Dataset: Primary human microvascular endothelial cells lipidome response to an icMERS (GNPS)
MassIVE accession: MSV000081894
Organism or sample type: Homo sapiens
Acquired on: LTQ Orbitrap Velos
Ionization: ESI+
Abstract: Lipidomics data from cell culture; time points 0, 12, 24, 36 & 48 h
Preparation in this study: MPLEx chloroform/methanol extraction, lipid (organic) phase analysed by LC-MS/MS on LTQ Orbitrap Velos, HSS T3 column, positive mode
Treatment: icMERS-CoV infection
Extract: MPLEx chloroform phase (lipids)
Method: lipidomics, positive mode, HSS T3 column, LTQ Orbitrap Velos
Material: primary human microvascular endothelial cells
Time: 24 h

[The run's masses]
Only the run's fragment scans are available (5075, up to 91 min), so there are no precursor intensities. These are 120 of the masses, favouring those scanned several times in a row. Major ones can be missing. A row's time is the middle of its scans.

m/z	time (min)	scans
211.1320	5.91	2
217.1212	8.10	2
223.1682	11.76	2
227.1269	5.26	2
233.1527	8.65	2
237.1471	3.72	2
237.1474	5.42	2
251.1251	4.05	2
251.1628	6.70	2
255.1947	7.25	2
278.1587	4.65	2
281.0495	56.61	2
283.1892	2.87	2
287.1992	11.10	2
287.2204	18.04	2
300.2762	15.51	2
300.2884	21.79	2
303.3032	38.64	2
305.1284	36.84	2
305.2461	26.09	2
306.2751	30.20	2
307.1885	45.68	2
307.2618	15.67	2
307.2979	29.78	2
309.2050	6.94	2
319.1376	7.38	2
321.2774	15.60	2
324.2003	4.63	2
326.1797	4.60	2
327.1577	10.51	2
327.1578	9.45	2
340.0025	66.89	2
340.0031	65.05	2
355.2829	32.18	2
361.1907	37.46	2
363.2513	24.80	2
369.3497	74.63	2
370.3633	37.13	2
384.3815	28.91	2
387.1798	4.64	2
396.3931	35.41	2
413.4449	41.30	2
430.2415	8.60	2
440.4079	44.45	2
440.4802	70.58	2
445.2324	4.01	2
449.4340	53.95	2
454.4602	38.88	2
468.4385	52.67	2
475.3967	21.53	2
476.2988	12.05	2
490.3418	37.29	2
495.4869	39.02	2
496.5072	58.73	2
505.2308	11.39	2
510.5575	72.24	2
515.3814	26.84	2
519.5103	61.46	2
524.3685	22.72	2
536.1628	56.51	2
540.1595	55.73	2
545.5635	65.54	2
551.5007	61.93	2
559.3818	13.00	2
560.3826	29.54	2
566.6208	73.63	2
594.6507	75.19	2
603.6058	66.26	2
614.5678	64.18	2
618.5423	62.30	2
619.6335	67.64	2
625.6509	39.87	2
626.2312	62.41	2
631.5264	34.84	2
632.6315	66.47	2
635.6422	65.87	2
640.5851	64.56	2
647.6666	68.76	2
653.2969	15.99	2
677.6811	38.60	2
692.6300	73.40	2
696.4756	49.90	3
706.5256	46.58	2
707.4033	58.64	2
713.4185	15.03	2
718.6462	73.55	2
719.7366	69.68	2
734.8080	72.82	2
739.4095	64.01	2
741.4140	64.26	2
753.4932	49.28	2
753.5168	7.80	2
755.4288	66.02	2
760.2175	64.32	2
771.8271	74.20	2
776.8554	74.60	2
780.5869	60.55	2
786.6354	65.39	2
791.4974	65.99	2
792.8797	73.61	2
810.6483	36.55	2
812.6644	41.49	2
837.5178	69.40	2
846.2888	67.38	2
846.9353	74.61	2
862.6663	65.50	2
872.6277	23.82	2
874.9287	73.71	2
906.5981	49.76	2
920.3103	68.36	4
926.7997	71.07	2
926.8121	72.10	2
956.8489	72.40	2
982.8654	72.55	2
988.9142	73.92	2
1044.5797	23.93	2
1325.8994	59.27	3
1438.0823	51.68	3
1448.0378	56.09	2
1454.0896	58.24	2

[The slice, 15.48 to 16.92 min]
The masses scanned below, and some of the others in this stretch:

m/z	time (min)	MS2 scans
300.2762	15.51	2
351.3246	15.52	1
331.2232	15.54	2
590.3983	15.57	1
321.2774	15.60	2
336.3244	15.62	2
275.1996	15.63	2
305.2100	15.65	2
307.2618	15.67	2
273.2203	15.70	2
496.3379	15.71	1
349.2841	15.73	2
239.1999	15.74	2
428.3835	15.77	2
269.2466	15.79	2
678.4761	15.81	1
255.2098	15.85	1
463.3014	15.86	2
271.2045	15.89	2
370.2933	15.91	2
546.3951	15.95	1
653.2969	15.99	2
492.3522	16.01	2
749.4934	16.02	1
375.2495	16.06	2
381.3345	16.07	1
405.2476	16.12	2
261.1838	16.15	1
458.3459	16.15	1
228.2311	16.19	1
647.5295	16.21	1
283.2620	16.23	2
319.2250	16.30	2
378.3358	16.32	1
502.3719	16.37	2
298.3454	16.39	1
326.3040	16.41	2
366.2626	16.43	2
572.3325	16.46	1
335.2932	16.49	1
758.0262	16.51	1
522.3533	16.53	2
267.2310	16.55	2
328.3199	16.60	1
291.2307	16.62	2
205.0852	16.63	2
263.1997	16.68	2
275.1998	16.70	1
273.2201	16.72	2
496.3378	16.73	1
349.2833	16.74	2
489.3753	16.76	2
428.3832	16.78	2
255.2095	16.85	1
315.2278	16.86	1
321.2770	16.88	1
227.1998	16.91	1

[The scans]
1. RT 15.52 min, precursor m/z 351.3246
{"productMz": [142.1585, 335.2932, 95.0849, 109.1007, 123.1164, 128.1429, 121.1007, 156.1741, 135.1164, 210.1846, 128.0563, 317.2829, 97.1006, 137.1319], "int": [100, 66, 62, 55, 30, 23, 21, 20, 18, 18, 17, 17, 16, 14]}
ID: Ion formula probably C23H43O2+.
Peak assignments:
335.2932 C22H39O2+ (loss of CH4)
317.2829 C22H37O+
137.1319 C10H17+
135.1164 C10H15+
123.1164 C9H15+
121.1007 C9H13+
109.1007 C8H13+
97.1006 C7H13+
95.0849 C7H11+

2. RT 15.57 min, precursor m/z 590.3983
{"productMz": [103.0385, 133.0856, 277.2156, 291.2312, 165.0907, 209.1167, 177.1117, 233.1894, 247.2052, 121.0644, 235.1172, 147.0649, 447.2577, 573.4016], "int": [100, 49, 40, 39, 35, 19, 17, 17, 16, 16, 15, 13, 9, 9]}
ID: Small ions: 165.0907 C10H13O2+, 147.0649 C6H11O4+, 133.0856 C6H13O3+, 121.0644 C8H9O+, 103.0385 C4H7O3+. Ranked ion formulas (unconfirmed): C29H56N3O9+, score 0.48. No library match.

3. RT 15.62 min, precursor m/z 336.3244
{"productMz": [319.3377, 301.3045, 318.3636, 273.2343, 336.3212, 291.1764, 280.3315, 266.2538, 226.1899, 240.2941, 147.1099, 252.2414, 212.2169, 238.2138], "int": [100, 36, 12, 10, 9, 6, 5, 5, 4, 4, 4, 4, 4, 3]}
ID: The ion is C22H42NO+. This scan alone may not settle the call. Much of the strong signal is not assigned to this ion.

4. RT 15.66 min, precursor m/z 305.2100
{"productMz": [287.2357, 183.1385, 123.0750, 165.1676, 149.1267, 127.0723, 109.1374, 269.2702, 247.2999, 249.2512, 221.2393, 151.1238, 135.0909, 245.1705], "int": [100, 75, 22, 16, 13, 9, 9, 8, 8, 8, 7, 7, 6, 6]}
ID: The ion is C19H29O3+. This scan alone may not settle the call.

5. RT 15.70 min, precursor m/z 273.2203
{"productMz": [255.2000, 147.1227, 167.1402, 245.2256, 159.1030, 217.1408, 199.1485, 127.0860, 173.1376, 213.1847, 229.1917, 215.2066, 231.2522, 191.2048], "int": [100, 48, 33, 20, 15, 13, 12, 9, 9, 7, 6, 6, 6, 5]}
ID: The ion is C19H29O+. This scan alone may not settle the call. Much of the strong signal is not assigned to this ion.

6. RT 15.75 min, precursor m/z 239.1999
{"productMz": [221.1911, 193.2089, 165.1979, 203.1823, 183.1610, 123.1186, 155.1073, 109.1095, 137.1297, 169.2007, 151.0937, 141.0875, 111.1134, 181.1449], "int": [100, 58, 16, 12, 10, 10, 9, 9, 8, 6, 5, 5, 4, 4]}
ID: Ion formula probably C15H27O2+.

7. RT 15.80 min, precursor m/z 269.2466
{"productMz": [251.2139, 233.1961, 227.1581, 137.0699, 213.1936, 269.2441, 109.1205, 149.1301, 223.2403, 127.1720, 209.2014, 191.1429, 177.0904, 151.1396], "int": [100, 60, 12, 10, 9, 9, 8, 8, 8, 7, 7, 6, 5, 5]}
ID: The ion is C17H33O2+. This scan alone may not settle the call. Much of the strong signal is not assigned to this ion.

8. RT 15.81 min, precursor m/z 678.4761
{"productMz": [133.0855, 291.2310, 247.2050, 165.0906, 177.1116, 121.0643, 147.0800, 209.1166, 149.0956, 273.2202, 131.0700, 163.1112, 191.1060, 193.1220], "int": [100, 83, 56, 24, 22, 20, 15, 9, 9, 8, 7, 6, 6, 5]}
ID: [M+NH4]+ of C35H64O11; a weak lead is CCCCCCCCCc1ccc(OCCOCCOCCOCCOCCOCCOCCOCCOCCOCCO)cc1 or something close to it.
Chance of each structure for C35H64O11 [M+NH4]+:
CCCCCCCCCc1ccc(OCCOCCOCCOCCOCCOCCOCCOCCOCCOCCO)cc1 (28%)
CC(C)CC(C)CC(C)c1ccc(OCCOCCOCCOCCOCCOCCOCCOCCOCCOCCO)cc1 (6%)
CCC(C)CCC(CC)c1ccc(OCCOCCOCCOCCOCCOCCOCCOCCOCCOCCO)cc1 (6%)
CCCCCCC(C)(C)c1ccc(OCCOCCOCCOCCOCCOCCOCCOCCOCCOCCO)cc1 (4%)
CC(C)CCCCCCc1ccc(OCCOCCOCCOCCOCCOCCOCCOCCOCCOCCO)cc1 (3%)
something else (53%)
Peak assignments:
291.2310 C19H31O2+
273.2202 C19H29O+
247.2050 C17H27O+
209.1166 C12H17O3+
193.1220 C12H17O2+
191.1060 C12H15O2+
177.1116 C8H17O4+
165.0906 C10H13O2+
163.1112 C11H15O+
149.0956 C10H13O+
147.0800 C10H11O+
133.0855 C6H13O3+
131.0700 C6H11O3+
121.0643 C8H9O+

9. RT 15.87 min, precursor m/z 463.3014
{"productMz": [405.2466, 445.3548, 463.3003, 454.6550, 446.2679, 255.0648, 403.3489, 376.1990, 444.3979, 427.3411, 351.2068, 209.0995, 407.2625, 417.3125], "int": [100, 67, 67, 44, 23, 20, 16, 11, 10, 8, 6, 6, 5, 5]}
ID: Ion formula probably C25H44NaO6+. Another ion of the same compound would help confirm this. Much of the strong signal is not assigned to this ion.

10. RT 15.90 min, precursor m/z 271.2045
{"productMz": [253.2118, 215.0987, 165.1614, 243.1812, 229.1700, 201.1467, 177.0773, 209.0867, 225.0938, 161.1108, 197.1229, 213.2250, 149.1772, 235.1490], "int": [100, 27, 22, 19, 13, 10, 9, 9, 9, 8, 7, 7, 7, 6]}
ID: The ion is C19H27O+. This scan alone may not settle the call. Much of the strong signal is not assigned to this ion.

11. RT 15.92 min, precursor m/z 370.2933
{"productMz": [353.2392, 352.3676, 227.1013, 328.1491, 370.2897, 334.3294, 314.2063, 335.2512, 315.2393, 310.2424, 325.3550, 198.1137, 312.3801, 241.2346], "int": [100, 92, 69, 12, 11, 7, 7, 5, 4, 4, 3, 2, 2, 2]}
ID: The ion is C21H40NO4+. This scan alone may not settle the call. Much of the strong signal is not assigned to this ion.

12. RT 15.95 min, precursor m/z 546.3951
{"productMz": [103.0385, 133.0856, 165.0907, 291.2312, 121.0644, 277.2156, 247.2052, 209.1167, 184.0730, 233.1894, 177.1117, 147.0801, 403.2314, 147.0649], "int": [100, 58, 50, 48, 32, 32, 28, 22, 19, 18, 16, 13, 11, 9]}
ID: [M+NH4]+ of C29H52O8; a weak lead is CCCCCCCCCc1ccc(OCCOCCOCCOCCOCCOCCOCCO)cc1 or something close to it.
Chance of each structure for C29H52O8 [M+NH4]+:
CCCCCCCCCc1ccc(OCCOCCOCCOCCOCCOCCOCCO)cc1 (21%)
CCCCCCC(C)(C)c1ccc(OCCOCCOCCOCCOCCOCCOCCO)cc1 (17%)
something else (62%)
Peak assignments:
403.2314 C20H35O8+
291.2312 C19H31O2+
277.2156 C18H29O2+
247.2052 C17H27O+
233.1894 C16H25O+
209.1167 C12H17O3+
165.0907 C10H13O2+
147.0801 C10H11O+
147.0649 C6H11O4+
121.0644 C8H9O+
103.0385 C4H7O3+

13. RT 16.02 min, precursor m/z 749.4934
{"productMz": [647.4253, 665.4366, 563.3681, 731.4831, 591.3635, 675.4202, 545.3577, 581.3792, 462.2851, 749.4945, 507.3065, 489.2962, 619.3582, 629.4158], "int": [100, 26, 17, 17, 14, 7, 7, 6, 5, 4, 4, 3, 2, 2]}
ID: Losses from the precursor: H2O to 731.4831. Ranked ion formulas (unconfirmed): C41H69N2O10+, score 0.15. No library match.

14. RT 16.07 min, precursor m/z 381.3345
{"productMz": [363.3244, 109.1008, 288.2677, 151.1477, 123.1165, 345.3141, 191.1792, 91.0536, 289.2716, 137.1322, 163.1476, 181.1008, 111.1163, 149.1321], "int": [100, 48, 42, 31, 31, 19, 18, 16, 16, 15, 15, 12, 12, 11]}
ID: Losses from the precursor: H2O to 363.3244, 2 H2O to 345.3141. Small ions: 163.1476 C12H19+, 151.1477 C11H19+, 149.1321 C11H17+, 137.1322 C10H17+, 123.1165 C9H15+, 111.1163 C8H15+, 109.1008 C8H13+, 91.0536 C7H7+. No formula scored well. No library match.

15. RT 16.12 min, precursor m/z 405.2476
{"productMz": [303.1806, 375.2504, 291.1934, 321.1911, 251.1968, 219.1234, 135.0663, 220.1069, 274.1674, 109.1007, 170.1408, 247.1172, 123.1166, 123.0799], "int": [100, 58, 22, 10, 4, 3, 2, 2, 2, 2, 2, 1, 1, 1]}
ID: Ranked ion formulas (unconfirmed): C21H33N4O4+, score 0.53. The first would be C21H32N4O4 as [M+H]+. Under C21H33N4O4+: fragments: 321.1911 C16H25N4O3+, 303.1806 C16H23N4O2+. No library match.

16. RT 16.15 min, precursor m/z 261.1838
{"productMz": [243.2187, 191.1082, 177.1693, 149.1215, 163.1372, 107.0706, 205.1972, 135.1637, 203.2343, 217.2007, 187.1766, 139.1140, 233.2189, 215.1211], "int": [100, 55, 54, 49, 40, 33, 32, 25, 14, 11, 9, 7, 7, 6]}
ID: Ion formula probably C17H25O2+. This scan alone may not settle the call. Much of the strong signal is not assigned to this ion.

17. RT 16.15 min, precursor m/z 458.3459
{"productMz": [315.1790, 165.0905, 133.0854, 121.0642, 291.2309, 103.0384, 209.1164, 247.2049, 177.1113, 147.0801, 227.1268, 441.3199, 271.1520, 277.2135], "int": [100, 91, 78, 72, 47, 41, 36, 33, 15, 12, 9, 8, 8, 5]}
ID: [M+NH4]+ of C25H44O6; a weak lead is CCCCCCC(C)(C)c1ccc(OCCOCCOCCOCCOCCO)cc1 or something close to it. Likely class: Benzene and substituted derivatives.
Chance of each structure for C25H44O6 [M+NH4]+:
CCCCCCC(C)(C)c1ccc(OCCOCCOCCOCCOCCO)cc1 (39%)
CCCCCCCCCc1ccc(OCCOCCOCCOCCOCCO)cc1 (16%)
something else (45%)
Peak assignments:
441.3199 C25H45O6+ (loss of NH3)
315.1790 C16H27O6+
271.1520 C14H23O5+
247.2049 C17H27O+
227.1268 C12H19O4+
209.1164 C12H17O3+
165.0905 C10H13O2+
147.0801 C10H11O+
121.0642 C8H9O+
103.0384 C4H7O3+

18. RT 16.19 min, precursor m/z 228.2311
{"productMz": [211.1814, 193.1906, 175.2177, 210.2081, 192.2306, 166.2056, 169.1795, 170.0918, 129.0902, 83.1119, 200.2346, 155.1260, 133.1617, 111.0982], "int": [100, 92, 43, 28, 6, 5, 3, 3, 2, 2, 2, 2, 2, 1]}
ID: The ion is C14H30NO+. This scan alone may not settle the call. Much of the strong signal is not assigned to this ion.

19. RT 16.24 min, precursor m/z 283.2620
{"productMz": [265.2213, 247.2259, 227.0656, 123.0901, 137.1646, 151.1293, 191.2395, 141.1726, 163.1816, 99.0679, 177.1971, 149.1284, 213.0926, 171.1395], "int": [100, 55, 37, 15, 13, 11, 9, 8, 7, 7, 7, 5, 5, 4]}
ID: Ion formula probably C18H35O2+. This scan alone may not settle the call. Much of the strong signal is not assigned to this ion.

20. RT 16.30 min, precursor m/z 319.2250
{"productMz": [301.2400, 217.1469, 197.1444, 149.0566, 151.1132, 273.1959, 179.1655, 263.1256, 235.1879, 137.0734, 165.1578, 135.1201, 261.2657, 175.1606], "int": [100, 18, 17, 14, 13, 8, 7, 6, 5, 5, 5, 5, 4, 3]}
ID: Ion formula probably C20H31O3+. Much of the strong signal is not assigned to this ion.

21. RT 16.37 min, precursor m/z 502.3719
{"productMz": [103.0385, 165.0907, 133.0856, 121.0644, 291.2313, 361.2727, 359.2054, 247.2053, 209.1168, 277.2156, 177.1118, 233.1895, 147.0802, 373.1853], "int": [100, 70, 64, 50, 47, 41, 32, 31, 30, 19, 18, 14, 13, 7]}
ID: [M+NH4]+ of C27H48O7; a weak lead is CCCCCCCCCc1ccc(OCCOCCOCCOCCOCCOCCO)cc1 or something close to it.
Chance of each structure for C27H48O7 [M+NH4]+:
CCCCCCCCCc1ccc(OCCOCCOCCOCCOCCOCCO)cc1 (21%)
CCCCCCC(C)(C)c1ccc(OCCOCCOCCOCCOCCOCCO)cc1 (9%)
something else (70%)
Peak assignments:
359.2054 C18H31O7+
247.2053 C17H27O+
233.1895 C16H25O+
209.1168 C12H17O3+
165.0907 C10H13O2+
147.0802 C10H11O+
121.0644 C8H9O+
103.0385 C4H7O3+

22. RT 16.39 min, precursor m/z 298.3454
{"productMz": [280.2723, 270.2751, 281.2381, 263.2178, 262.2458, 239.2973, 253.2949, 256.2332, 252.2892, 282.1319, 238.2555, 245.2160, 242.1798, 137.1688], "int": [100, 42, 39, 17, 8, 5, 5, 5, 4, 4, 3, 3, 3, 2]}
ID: Ion formula probably C20H44N+. This scan alone may not settle the call.

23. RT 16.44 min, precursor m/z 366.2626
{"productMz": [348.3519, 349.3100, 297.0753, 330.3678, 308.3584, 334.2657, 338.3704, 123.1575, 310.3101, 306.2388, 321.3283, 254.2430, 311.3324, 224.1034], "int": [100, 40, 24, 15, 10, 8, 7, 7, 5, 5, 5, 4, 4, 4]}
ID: Ion formula probably C21H36NO4+. This scan alone may not settle the call. Much of the strong signal is not assigned to this ion.

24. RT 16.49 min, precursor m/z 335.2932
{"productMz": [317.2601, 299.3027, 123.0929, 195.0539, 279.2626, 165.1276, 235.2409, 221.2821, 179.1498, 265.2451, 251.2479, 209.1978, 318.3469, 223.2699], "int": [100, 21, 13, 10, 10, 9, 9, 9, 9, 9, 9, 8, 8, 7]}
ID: The ion is C22H39O2+. This scan alone may not settle the call. Much of the strong signal is not assigned to this ion.

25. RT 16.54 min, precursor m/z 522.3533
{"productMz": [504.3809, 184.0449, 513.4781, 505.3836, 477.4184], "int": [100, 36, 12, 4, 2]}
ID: Ion formula probably C26H53NO7P+. Much of the strong signal is not assigned to this ion.

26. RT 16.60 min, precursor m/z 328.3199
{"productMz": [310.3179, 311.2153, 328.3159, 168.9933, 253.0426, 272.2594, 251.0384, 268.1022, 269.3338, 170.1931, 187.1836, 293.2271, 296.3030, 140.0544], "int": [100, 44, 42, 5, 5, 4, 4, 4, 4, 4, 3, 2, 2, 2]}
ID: Ion formula probably C20H42NO2+. Much of the strong signal is not assigned to this ion.

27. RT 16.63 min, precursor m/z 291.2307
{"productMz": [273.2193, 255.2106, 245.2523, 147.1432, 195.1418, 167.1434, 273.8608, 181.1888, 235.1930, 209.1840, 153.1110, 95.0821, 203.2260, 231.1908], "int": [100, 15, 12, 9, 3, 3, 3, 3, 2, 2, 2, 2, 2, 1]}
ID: Likely formula C19H30O2 ([M+H]+, ion C19H31O2+). This scan alone may not settle the call.
Peak assignments:
273.2193 C19H29O+ (loss of H2O)
255.2106 C19H27+ (loss of 2 H2O)

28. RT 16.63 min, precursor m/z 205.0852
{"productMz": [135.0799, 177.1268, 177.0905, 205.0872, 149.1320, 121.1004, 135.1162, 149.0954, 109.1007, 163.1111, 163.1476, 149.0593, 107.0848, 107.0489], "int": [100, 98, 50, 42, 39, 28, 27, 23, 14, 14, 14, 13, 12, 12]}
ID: Ion formula probably C12H13O3+.
Peak assignments:
205.0872 precursor
177.0905 C11H13O2+ (loss of CO)
149.0954 C10H13O+ (loss of C2O2)
149.0593 C9H9O2+ (loss of C3H4O)
135.0799 C9H11O+ (loss of C3H2O2)
121.1004 C9H13+ (loss of C3O3)
107.0848 C8H11+ (loss of C4H2O3)
107.0489 C7H7O+ (loss of C5H6O2)

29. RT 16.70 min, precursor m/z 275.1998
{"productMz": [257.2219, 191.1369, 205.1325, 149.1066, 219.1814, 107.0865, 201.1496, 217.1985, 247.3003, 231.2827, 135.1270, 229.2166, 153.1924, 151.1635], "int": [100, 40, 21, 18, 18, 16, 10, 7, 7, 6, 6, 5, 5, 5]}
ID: The ion is C18H27O2+. This scan alone may not settle the call. Much of the strong signal is not assigned to this ion.

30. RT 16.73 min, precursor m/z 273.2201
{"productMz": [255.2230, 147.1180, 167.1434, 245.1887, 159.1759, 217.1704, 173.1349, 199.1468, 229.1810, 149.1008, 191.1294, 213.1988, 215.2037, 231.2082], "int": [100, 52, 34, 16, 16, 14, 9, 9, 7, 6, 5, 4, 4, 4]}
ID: The ion is C19H29O+. This scan alone may not settle the call.

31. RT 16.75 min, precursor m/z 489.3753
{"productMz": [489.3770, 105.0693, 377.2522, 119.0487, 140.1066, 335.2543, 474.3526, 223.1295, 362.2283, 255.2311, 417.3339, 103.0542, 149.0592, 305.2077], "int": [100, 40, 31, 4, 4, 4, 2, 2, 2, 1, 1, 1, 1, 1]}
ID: Small ions: 140.1066 C8H14NO+, 105.0693 C8H9+. No formula scored well. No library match.

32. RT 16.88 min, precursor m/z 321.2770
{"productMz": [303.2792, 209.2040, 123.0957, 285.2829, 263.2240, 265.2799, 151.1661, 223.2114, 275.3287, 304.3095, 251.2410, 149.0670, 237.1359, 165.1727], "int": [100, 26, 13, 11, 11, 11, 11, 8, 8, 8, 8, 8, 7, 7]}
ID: The ion is C21H37O2+. This scan alone may not settle the call. Much of the strong signal is not assigned to this ion.

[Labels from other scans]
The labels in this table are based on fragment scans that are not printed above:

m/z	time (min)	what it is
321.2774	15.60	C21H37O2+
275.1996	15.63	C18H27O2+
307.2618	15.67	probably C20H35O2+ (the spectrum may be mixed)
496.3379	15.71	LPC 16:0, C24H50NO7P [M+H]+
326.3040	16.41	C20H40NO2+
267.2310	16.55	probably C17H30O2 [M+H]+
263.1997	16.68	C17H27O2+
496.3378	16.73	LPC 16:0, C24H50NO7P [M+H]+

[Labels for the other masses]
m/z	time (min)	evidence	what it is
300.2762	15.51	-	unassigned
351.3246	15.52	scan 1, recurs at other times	tentatively C23H43O2+ (perhaps background, or a peak's tail)
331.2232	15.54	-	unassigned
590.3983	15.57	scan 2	unassigned
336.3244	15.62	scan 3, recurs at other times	probably C22H42NO+ (the spectrum may be mixed) (perhaps background, or a peak's tail)
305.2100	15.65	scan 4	probably C19H29O3+
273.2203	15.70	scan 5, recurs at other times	probably C19H29O+ (the spectrum may be mixed) (perhaps background, or a peak's tail)
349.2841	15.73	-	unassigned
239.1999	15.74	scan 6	tentatively C15H27O2+
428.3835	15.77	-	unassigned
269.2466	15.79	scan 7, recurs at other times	probably C17H33O2+ (the spectrum may be mixed) (perhaps background, or a peak's tail)
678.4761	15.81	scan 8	tentatively CCCCCCCCCc1ccc(OCCOCCOCCOCCOCCOCCOCCOCCOCCOCCO)cc1 or an isomer, C35H64O11 [M+NH4]+, usually a lab contaminant
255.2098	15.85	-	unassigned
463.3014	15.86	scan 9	tentatively C25H44NaO6+ (the spectrum may be mixed)
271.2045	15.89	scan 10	probably C19H27O+ (the spectrum may be mixed)
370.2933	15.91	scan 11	probably C21H40NO4+ (the spectrum may be mixed)
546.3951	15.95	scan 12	tentatively CCCCCCCCCc1ccc(OCCOCCOCCOCCOCCOCCOCCO)cc1 or an isomer, C29H52O8 [M+NH4]+, usually a lab contaminant
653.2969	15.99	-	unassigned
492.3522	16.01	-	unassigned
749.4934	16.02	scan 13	unassigned
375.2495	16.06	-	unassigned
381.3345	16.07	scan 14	unassigned
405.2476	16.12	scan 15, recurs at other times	unassigned (perhaps background, or a peak's tail)
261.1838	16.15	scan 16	tentatively C17H25O2+ (the spectrum may be mixed)
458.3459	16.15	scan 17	tentatively CCCCCCC(C)(C)c1ccc(OCCOCCOCCOCCOCCO)cc1 or an isomer, C25H44O6 [M+NH4]+, usually a lab contaminant
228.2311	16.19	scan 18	probably C14H30NO+ (the spectrum may be mixed)
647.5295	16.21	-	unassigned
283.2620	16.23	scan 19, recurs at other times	tentatively C18H35O2+ (the spectrum may be mixed) (perhaps background, or a peak's tail)
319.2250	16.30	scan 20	tentatively C20H31O3+ (the spectrum may be mixed)
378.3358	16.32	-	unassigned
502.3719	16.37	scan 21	tentatively CCCCCCCCCc1ccc(OCCOCCOCCOCCOCCOCCO)cc1 or an isomer, C27H48O7 [M+NH4]+, usually a lab contaminant
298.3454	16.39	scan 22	tentatively C20H44N+
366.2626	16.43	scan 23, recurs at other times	tentatively C21H36NO4+ (the spectrum may be mixed) (perhaps background, or a peak's tail)
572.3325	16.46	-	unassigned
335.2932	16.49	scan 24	probably C22H39O2+ (the spectrum may be mixed)
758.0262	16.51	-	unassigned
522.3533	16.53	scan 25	tentatively C26H53NO7P+ (the spectrum may be mixed)
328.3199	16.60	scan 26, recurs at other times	tentatively C20H42NO2+ (the spectrum may be mixed) (perhaps background, or a peak's tail)
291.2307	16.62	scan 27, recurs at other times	probably C19H30O2 [M+H]+ (perhaps background, or a peak's tail)
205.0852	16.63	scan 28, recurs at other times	tentatively C12H13O3+ (perhaps background, or a peak's tail)
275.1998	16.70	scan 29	probably C18H27O2+ (the spectrum may be mixed)
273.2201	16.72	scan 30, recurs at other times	probably C19H29O+ (perhaps background, or a peak's tail)
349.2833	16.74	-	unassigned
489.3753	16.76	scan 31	unassigned
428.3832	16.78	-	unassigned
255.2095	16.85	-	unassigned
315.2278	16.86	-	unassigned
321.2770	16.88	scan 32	probably C21H37O2+ (the spectrum may be mixed)
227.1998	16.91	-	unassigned